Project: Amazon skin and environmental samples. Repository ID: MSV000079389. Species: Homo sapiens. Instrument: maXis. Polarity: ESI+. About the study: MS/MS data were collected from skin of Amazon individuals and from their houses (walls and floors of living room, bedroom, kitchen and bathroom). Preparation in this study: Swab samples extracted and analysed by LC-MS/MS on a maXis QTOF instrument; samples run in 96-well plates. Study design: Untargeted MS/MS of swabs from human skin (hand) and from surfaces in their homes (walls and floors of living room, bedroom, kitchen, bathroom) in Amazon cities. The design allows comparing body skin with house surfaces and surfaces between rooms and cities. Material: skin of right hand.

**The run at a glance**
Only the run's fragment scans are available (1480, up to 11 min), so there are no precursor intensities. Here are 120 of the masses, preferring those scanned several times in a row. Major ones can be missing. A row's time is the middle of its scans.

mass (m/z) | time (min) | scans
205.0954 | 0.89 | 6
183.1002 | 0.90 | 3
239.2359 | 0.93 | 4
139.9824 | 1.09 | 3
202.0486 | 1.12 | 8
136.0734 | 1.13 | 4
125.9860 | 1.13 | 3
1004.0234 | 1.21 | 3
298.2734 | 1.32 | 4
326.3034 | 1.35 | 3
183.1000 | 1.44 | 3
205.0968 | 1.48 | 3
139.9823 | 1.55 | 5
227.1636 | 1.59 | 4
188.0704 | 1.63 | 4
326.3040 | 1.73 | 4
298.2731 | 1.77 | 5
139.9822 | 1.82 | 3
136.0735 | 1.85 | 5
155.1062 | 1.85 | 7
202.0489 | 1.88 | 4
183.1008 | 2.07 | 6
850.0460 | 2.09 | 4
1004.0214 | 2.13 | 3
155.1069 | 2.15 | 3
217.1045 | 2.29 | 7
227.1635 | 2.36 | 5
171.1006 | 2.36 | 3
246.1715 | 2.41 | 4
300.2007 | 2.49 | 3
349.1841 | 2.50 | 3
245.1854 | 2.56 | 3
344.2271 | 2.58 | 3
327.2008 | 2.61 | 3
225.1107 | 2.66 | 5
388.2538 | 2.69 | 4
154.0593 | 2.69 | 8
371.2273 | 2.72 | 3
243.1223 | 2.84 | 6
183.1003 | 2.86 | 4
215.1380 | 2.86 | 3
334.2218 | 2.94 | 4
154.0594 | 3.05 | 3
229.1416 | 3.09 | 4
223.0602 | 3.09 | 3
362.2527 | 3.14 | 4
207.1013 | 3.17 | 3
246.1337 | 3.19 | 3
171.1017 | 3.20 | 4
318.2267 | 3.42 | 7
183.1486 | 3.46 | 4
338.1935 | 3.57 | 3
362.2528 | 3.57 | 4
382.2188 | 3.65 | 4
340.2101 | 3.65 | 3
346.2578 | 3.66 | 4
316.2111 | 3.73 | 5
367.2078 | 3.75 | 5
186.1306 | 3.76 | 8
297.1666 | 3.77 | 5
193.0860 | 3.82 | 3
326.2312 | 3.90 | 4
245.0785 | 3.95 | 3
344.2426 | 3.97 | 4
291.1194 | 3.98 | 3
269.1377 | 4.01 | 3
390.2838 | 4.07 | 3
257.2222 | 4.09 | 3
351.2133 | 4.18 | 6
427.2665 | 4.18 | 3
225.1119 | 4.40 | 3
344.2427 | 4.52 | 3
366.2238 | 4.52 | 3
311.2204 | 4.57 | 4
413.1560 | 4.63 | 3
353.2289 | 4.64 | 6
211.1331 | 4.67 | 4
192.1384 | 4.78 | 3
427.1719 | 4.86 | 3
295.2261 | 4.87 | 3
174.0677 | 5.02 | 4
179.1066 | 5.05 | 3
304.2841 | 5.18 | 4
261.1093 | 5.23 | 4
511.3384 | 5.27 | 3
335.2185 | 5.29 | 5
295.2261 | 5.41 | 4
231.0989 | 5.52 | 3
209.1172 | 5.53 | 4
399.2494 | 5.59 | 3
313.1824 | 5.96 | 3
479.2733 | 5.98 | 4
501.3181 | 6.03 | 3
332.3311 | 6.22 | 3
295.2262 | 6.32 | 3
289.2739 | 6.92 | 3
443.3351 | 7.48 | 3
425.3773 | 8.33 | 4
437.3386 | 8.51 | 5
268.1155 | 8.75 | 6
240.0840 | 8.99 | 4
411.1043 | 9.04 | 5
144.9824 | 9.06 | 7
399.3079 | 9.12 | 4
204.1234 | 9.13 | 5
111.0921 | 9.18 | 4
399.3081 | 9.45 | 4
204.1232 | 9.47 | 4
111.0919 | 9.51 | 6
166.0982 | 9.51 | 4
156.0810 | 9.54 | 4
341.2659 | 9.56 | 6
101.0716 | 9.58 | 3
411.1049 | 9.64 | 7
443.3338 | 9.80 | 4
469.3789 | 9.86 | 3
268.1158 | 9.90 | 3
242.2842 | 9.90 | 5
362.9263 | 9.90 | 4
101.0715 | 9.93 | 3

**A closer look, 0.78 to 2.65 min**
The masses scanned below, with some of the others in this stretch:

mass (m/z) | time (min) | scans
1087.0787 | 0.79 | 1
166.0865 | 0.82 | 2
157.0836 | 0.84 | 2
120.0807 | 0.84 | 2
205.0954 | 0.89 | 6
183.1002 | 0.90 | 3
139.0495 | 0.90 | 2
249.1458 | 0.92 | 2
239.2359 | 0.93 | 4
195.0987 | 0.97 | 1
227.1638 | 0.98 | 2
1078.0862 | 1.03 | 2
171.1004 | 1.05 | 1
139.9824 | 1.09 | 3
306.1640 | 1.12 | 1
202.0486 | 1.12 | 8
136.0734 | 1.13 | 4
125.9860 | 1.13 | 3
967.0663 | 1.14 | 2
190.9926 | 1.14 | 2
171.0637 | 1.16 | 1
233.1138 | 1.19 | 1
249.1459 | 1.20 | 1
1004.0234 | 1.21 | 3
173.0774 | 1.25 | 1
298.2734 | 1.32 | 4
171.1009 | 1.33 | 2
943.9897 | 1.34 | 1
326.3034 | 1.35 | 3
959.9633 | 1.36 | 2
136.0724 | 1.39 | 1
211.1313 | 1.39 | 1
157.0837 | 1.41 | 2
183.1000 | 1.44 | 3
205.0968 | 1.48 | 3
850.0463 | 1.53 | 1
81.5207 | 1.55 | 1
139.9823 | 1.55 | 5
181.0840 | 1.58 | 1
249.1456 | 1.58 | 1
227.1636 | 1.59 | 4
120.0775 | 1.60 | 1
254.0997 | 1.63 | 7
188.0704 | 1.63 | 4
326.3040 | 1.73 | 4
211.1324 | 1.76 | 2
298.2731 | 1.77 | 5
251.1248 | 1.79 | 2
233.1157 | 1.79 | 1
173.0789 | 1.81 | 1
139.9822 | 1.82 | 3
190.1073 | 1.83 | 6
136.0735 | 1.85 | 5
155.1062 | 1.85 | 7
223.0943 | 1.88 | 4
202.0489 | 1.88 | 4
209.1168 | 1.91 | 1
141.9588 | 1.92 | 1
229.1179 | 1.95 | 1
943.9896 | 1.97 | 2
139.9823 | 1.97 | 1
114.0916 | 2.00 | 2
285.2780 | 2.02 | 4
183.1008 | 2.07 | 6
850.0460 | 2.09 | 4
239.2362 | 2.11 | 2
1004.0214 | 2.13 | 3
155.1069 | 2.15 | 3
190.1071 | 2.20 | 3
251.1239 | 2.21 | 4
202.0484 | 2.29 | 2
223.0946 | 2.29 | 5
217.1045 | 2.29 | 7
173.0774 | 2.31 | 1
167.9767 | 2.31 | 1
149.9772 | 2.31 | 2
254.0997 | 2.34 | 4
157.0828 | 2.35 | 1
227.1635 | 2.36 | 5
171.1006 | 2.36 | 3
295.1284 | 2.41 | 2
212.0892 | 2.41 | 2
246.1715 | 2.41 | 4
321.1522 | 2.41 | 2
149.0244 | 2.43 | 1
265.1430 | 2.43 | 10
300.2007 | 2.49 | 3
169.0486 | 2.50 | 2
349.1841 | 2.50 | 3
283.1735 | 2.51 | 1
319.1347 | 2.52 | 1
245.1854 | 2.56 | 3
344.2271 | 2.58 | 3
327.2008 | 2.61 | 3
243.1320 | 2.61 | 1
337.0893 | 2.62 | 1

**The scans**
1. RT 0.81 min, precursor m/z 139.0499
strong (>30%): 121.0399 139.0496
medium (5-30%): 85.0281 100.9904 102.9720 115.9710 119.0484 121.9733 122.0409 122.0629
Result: Ion C6H7N2O2+, likely [M+H]+ of C6H6N2O2; structure open.

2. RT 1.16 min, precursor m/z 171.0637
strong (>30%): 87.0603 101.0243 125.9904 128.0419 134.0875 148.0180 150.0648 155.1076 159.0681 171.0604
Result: Fragments with one fitting formula: 101.0243 C4H5O3+.

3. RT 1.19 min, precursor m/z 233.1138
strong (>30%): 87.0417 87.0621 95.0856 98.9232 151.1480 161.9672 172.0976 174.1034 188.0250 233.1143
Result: Fragments with one fitting formula: 172.0976 C8H14NO3+, 95.0856 C7H11+.

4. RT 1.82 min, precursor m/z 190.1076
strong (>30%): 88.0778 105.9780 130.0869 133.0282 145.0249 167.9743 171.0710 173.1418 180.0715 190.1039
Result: Ion formula C8H16NO4+; adduct and structure open. Much of the strong signal is not assigned to this ion.

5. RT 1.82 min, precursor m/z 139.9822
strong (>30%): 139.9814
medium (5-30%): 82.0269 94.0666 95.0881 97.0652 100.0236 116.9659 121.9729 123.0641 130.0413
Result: No confident match or formula.

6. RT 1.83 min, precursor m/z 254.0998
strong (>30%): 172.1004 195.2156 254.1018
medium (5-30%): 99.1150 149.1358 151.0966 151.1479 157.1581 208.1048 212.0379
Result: Tentative composition C10H17NNaO5+. This ion alone may not settle the call. Much of the strong signal is not assigned to this ion.

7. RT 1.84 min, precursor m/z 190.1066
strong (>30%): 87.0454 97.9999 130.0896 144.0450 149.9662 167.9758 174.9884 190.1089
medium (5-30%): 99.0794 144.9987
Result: Tentative composition C8H16NO4+. A better scan would help confirm this. Much of the strong signal is not assigned to this ion.

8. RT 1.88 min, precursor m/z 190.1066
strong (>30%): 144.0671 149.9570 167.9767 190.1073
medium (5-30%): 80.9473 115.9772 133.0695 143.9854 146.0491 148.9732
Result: Ion formula C8H16NO4+; adduct and structure open. A better scan would help confirm this. Much of the strong signal is not assigned to this ion.

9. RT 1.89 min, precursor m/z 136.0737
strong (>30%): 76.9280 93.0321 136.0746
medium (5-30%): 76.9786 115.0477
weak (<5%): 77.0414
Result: Tentative composition C6H11NNaO+. This ion alone may not settle the call.

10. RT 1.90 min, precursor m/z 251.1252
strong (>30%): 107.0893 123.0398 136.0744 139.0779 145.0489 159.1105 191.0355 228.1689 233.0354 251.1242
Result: Tentative composition C12H20NaO4+. A better scan would help confirm this. Much of the strong signal is not assigned to this ion.

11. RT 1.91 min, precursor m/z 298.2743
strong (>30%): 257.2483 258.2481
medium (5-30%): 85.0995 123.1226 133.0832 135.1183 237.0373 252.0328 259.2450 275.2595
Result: Ion formula C18H36NO2+; adduct and structure open. Much of the strong signal is not assigned to this ion.

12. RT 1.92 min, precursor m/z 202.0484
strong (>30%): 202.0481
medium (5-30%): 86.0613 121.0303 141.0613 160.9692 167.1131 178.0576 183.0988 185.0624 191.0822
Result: Tentative composition C9H9NNaO3+. This ion alone may not settle the call. Much of the strong signal is not assigned to this ion.

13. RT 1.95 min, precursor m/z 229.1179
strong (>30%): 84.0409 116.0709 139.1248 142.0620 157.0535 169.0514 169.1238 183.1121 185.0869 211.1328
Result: Neutral losses: CH2O2 to 183.1121. Fragments with one fitting formula: 116.0709 C5H10NO2+.

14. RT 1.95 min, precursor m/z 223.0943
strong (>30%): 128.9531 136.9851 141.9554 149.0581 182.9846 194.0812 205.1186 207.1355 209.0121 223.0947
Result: Tentative composition C10H16NaO4+. A better scan would help confirm this. Much of the strong signal is not assigned to this ion.

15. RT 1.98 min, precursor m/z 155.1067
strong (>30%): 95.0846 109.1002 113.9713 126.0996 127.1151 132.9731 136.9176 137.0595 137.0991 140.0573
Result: Ion formula C9H15O2+; adduct and structure open.

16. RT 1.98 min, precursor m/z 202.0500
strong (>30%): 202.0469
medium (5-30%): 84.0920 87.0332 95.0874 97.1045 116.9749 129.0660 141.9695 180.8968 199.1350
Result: Unknown.

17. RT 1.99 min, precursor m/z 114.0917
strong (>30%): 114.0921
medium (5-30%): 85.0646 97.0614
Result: Ion formula C6H12NO+; adduct and structure open. A better scan would help confirm this. Confidence 0.97.
Assigned peaks: m/z 85.0646 C5H9O+; m/z 114.0921 C6H12NO+ (precursor)

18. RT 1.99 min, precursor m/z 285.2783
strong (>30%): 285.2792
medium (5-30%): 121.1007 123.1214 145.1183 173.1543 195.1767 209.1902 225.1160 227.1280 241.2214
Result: Tentative composition C18H37O2+. A better scan would help confirm this.

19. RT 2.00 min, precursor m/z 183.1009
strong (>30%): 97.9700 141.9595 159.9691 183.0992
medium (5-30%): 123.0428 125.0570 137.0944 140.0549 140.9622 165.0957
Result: Neutral losses: CH2O2 to 137.0944.

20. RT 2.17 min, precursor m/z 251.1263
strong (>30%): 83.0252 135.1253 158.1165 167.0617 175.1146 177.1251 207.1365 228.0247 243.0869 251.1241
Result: Tentative composition C12H20NaO4+. A better scan would help confirm this. Much of the strong signal is not assigned to this ion.

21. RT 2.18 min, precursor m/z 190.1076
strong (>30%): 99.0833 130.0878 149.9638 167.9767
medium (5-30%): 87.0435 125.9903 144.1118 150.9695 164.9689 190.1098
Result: Tentative composition C8H16NO4+. Much of the strong signal is not assigned to this ion.

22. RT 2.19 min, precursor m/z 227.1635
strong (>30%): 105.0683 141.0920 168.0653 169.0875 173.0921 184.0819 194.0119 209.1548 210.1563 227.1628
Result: Ion formula C13H23O3+; adduct and structure open. A better scan would help confirm this. Much of the strong signal is not assigned to this ion.

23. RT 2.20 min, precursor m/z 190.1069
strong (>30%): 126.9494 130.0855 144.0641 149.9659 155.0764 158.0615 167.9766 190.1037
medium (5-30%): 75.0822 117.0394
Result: Tentative composition C8H16NO4+. Much of the strong signal is not assigned to this ion.

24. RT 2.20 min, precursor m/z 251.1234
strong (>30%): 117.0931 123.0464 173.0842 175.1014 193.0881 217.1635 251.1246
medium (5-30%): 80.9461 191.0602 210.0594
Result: Unassigned.

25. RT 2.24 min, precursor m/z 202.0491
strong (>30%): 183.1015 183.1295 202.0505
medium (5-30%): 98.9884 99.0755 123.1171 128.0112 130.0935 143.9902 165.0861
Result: No confident match or formula.

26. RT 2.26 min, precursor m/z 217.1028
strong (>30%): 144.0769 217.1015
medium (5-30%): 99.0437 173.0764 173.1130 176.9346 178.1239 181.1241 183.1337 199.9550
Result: Neutral losses: CO2 to 173.1130.

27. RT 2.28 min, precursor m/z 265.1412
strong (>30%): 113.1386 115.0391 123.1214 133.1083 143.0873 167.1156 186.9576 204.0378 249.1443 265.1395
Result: Fragments with one fitting formula: 115.0391 C5H7O3+.

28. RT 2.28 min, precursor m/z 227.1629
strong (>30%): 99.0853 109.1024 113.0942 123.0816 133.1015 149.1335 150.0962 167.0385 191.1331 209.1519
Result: Neutral losses: H2O to 209.1519.

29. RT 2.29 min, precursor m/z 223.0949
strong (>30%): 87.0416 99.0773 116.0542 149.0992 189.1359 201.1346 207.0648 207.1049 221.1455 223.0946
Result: Tentative composition C10H16NaO4+. A better scan would help confirm this. Much of the strong signal is not assigned to this ion.

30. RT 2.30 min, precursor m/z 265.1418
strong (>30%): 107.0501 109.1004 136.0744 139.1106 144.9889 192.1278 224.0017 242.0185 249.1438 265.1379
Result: No annotation.

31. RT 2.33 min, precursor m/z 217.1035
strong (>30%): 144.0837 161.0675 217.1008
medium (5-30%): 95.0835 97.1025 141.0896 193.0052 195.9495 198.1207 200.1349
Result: Not annotated.

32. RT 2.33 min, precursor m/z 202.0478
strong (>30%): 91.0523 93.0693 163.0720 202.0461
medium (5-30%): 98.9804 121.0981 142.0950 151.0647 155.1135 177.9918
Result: Tentative composition C9H9NNaO3+. Much of the strong signal is not assigned to this ion.

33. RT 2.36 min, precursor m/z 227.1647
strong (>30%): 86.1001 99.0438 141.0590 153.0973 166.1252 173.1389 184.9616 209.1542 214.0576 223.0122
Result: Ion formula C13H23O3+; adduct and structure open. Much of the strong signal is not assigned to this ion.

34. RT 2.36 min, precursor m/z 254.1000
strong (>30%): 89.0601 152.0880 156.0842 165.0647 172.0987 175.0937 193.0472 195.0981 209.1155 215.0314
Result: Fragments with one fitting formula: 89.0601 C4H9O2+.

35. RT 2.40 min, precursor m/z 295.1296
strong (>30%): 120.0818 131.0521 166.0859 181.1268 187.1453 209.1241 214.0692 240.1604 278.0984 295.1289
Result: Tentatively Glutamylphenylalanine, NC(CCC(=O)NC(Cc1ccccc1)C(=O)O)C(=O)O or a related isomer (C14H18N2O5, [M+H]+).

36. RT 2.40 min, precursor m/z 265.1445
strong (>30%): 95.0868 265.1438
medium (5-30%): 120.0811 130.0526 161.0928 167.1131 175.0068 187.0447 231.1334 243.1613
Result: Fragments with one fitting formula: 120.0811 C8H10N+.

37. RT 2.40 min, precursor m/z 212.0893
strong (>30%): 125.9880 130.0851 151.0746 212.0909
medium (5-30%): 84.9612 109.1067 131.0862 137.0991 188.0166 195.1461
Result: Ion formula C8H15NNaO4+; adduct and structure open. This ion alone may not settle the call. Much of the strong signal is not assigned to this ion.

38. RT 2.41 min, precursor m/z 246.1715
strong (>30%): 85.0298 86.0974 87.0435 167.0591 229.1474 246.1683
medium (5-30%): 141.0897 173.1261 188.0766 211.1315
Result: Tentative composition C12H24NO4+. A better scan would help confirm this.

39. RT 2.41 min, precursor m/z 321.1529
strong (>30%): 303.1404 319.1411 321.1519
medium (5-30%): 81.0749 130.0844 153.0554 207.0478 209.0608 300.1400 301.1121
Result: Fragments with one fitting formula: 153.0554 C8H9O3+.

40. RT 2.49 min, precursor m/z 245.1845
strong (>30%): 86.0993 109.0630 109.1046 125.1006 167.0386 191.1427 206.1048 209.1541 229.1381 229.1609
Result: Unassigned.

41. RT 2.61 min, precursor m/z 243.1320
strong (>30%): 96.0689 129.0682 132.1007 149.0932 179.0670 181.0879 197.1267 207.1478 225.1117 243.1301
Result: Neutral losses: CH2O2 to 197.1267.

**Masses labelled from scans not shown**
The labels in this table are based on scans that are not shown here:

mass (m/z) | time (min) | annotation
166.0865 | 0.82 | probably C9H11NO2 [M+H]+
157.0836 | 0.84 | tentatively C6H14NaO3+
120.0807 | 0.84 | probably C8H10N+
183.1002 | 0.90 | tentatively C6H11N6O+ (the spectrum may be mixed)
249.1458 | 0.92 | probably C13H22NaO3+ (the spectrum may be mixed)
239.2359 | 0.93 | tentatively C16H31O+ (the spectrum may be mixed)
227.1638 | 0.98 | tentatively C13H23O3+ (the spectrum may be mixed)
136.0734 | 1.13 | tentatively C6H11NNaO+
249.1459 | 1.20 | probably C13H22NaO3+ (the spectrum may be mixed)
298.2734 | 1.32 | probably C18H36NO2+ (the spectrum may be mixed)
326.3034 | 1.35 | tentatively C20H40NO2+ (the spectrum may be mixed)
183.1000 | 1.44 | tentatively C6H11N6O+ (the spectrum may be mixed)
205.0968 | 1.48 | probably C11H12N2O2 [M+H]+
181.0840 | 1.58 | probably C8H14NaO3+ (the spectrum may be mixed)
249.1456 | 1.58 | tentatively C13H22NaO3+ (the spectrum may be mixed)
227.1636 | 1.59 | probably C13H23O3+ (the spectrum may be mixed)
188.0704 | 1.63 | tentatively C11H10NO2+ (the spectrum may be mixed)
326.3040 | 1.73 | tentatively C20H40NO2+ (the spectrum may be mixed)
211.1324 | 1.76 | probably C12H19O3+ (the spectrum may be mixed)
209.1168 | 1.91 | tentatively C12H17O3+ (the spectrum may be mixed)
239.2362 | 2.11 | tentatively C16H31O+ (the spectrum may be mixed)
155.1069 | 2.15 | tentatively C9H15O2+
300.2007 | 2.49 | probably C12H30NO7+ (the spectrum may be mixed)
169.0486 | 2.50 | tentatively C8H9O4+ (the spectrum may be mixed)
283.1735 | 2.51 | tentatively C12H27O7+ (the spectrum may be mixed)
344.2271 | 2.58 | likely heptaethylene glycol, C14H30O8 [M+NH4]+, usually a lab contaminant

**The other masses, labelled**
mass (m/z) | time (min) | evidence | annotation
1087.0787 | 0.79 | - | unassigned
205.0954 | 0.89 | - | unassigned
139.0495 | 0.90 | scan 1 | probably C6H6N2O2 [M+H]+
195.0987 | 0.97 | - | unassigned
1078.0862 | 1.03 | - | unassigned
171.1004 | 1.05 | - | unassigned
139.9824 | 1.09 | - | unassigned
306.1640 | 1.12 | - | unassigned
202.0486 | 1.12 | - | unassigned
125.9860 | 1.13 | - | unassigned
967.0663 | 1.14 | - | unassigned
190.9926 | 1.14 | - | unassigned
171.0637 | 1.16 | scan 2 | unassigned
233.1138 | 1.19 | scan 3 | unassigned
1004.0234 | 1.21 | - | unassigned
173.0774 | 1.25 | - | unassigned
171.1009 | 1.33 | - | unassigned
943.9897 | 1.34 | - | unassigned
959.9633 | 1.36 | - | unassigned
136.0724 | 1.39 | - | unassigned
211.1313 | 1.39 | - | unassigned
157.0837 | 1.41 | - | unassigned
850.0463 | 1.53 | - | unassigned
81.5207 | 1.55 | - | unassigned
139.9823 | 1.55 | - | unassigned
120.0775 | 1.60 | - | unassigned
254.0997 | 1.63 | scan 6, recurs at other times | tentatively C10H17NNaO5+ (the spectrum may be mixed) (perhaps background, or a peak's tail)
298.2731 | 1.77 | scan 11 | probably C18H36NO2+ (the spectrum may be mixed)
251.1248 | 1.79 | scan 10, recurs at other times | tentatively C12H20NaO4+ (the spectrum may be mixed) (perhaps background, or a peak's tail)
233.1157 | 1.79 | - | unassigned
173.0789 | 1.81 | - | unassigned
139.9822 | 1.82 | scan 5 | unassigned
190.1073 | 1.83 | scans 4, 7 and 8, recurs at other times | probably C8H16NO4+ (the spectrum may be mixed) (perhaps background, or a peak's tail)
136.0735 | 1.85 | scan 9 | tentatively C6H11NNaO+
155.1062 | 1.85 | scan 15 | probably C9H15O2+
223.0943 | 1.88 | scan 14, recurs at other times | tentatively C10H16NaO4+ (the spectrum may be mixed) (perhaps background, or a peak's tail)
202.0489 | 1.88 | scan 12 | tentatively C9H9NNaO3+ (the spectrum may be mixed)
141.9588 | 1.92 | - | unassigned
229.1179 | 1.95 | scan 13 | unassigned
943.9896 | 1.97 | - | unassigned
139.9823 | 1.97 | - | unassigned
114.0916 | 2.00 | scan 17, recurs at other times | probably C6H12NO+ (perhaps background, or a peak's tail)
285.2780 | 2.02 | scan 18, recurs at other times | tentatively C18H37O2+ (perhaps background, or a peak's tail)
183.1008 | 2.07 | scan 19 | unassigned
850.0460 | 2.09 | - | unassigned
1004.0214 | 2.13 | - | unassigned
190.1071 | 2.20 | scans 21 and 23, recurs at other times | tentatively C8H16NO4+ (the spectrum may be mixed) (perhaps background, or a peak's tail)
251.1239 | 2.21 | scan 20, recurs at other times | tentatively C12H20NaO4+ (the spectrum may be mixed) (perhaps background, or a peak's tail)
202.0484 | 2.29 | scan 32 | tentatively C9H9NNaO3+ (the spectrum may be mixed)
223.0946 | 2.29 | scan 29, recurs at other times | tentatively C10H16NaO4+ (the spectrum may be mixed) (perhaps background, or a peak's tail)
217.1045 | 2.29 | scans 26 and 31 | unassigned
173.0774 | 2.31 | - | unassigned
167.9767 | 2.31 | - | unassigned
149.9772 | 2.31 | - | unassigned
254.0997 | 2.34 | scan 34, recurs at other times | unassigned (perhaps background, or a peak's tail)
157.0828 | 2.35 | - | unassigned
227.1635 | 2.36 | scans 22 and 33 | probably C13H23O3+ (the spectrum may be mixed)
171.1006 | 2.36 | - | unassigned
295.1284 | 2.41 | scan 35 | tentatively Glutamylphenylalanine or an isomer, C14H18N2O5 [M+H]+
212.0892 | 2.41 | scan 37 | probably C8H15NNaO4+ (the spectrum may be mixed)
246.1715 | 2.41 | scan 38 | tentatively C12H24NO4+
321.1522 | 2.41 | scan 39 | unassigned
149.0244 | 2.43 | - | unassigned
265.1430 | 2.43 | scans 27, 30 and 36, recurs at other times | unassigned (perhaps background, or a peak's tail)
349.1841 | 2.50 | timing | probably [M+Na]+ of the molecule that gives 344.2271 (likely heptaethylene glycol), usually a lab contaminant
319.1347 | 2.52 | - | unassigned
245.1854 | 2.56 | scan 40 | unassigned
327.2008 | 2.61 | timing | probably [M+H]+ of the molecule that gives 344.2271 (likely heptaethylene glycol), usually a lab contaminant
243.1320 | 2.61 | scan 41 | unassigned
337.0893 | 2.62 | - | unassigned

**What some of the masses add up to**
- At 2.58 min, 3 masses probably come from one molecule, likely heptaethylene glycol (C14H30O8), usually a lab contaminant: 344.2271 [M+NH4]+, 327.2008 [M+H]+ and 349.1841 [M+Na]+.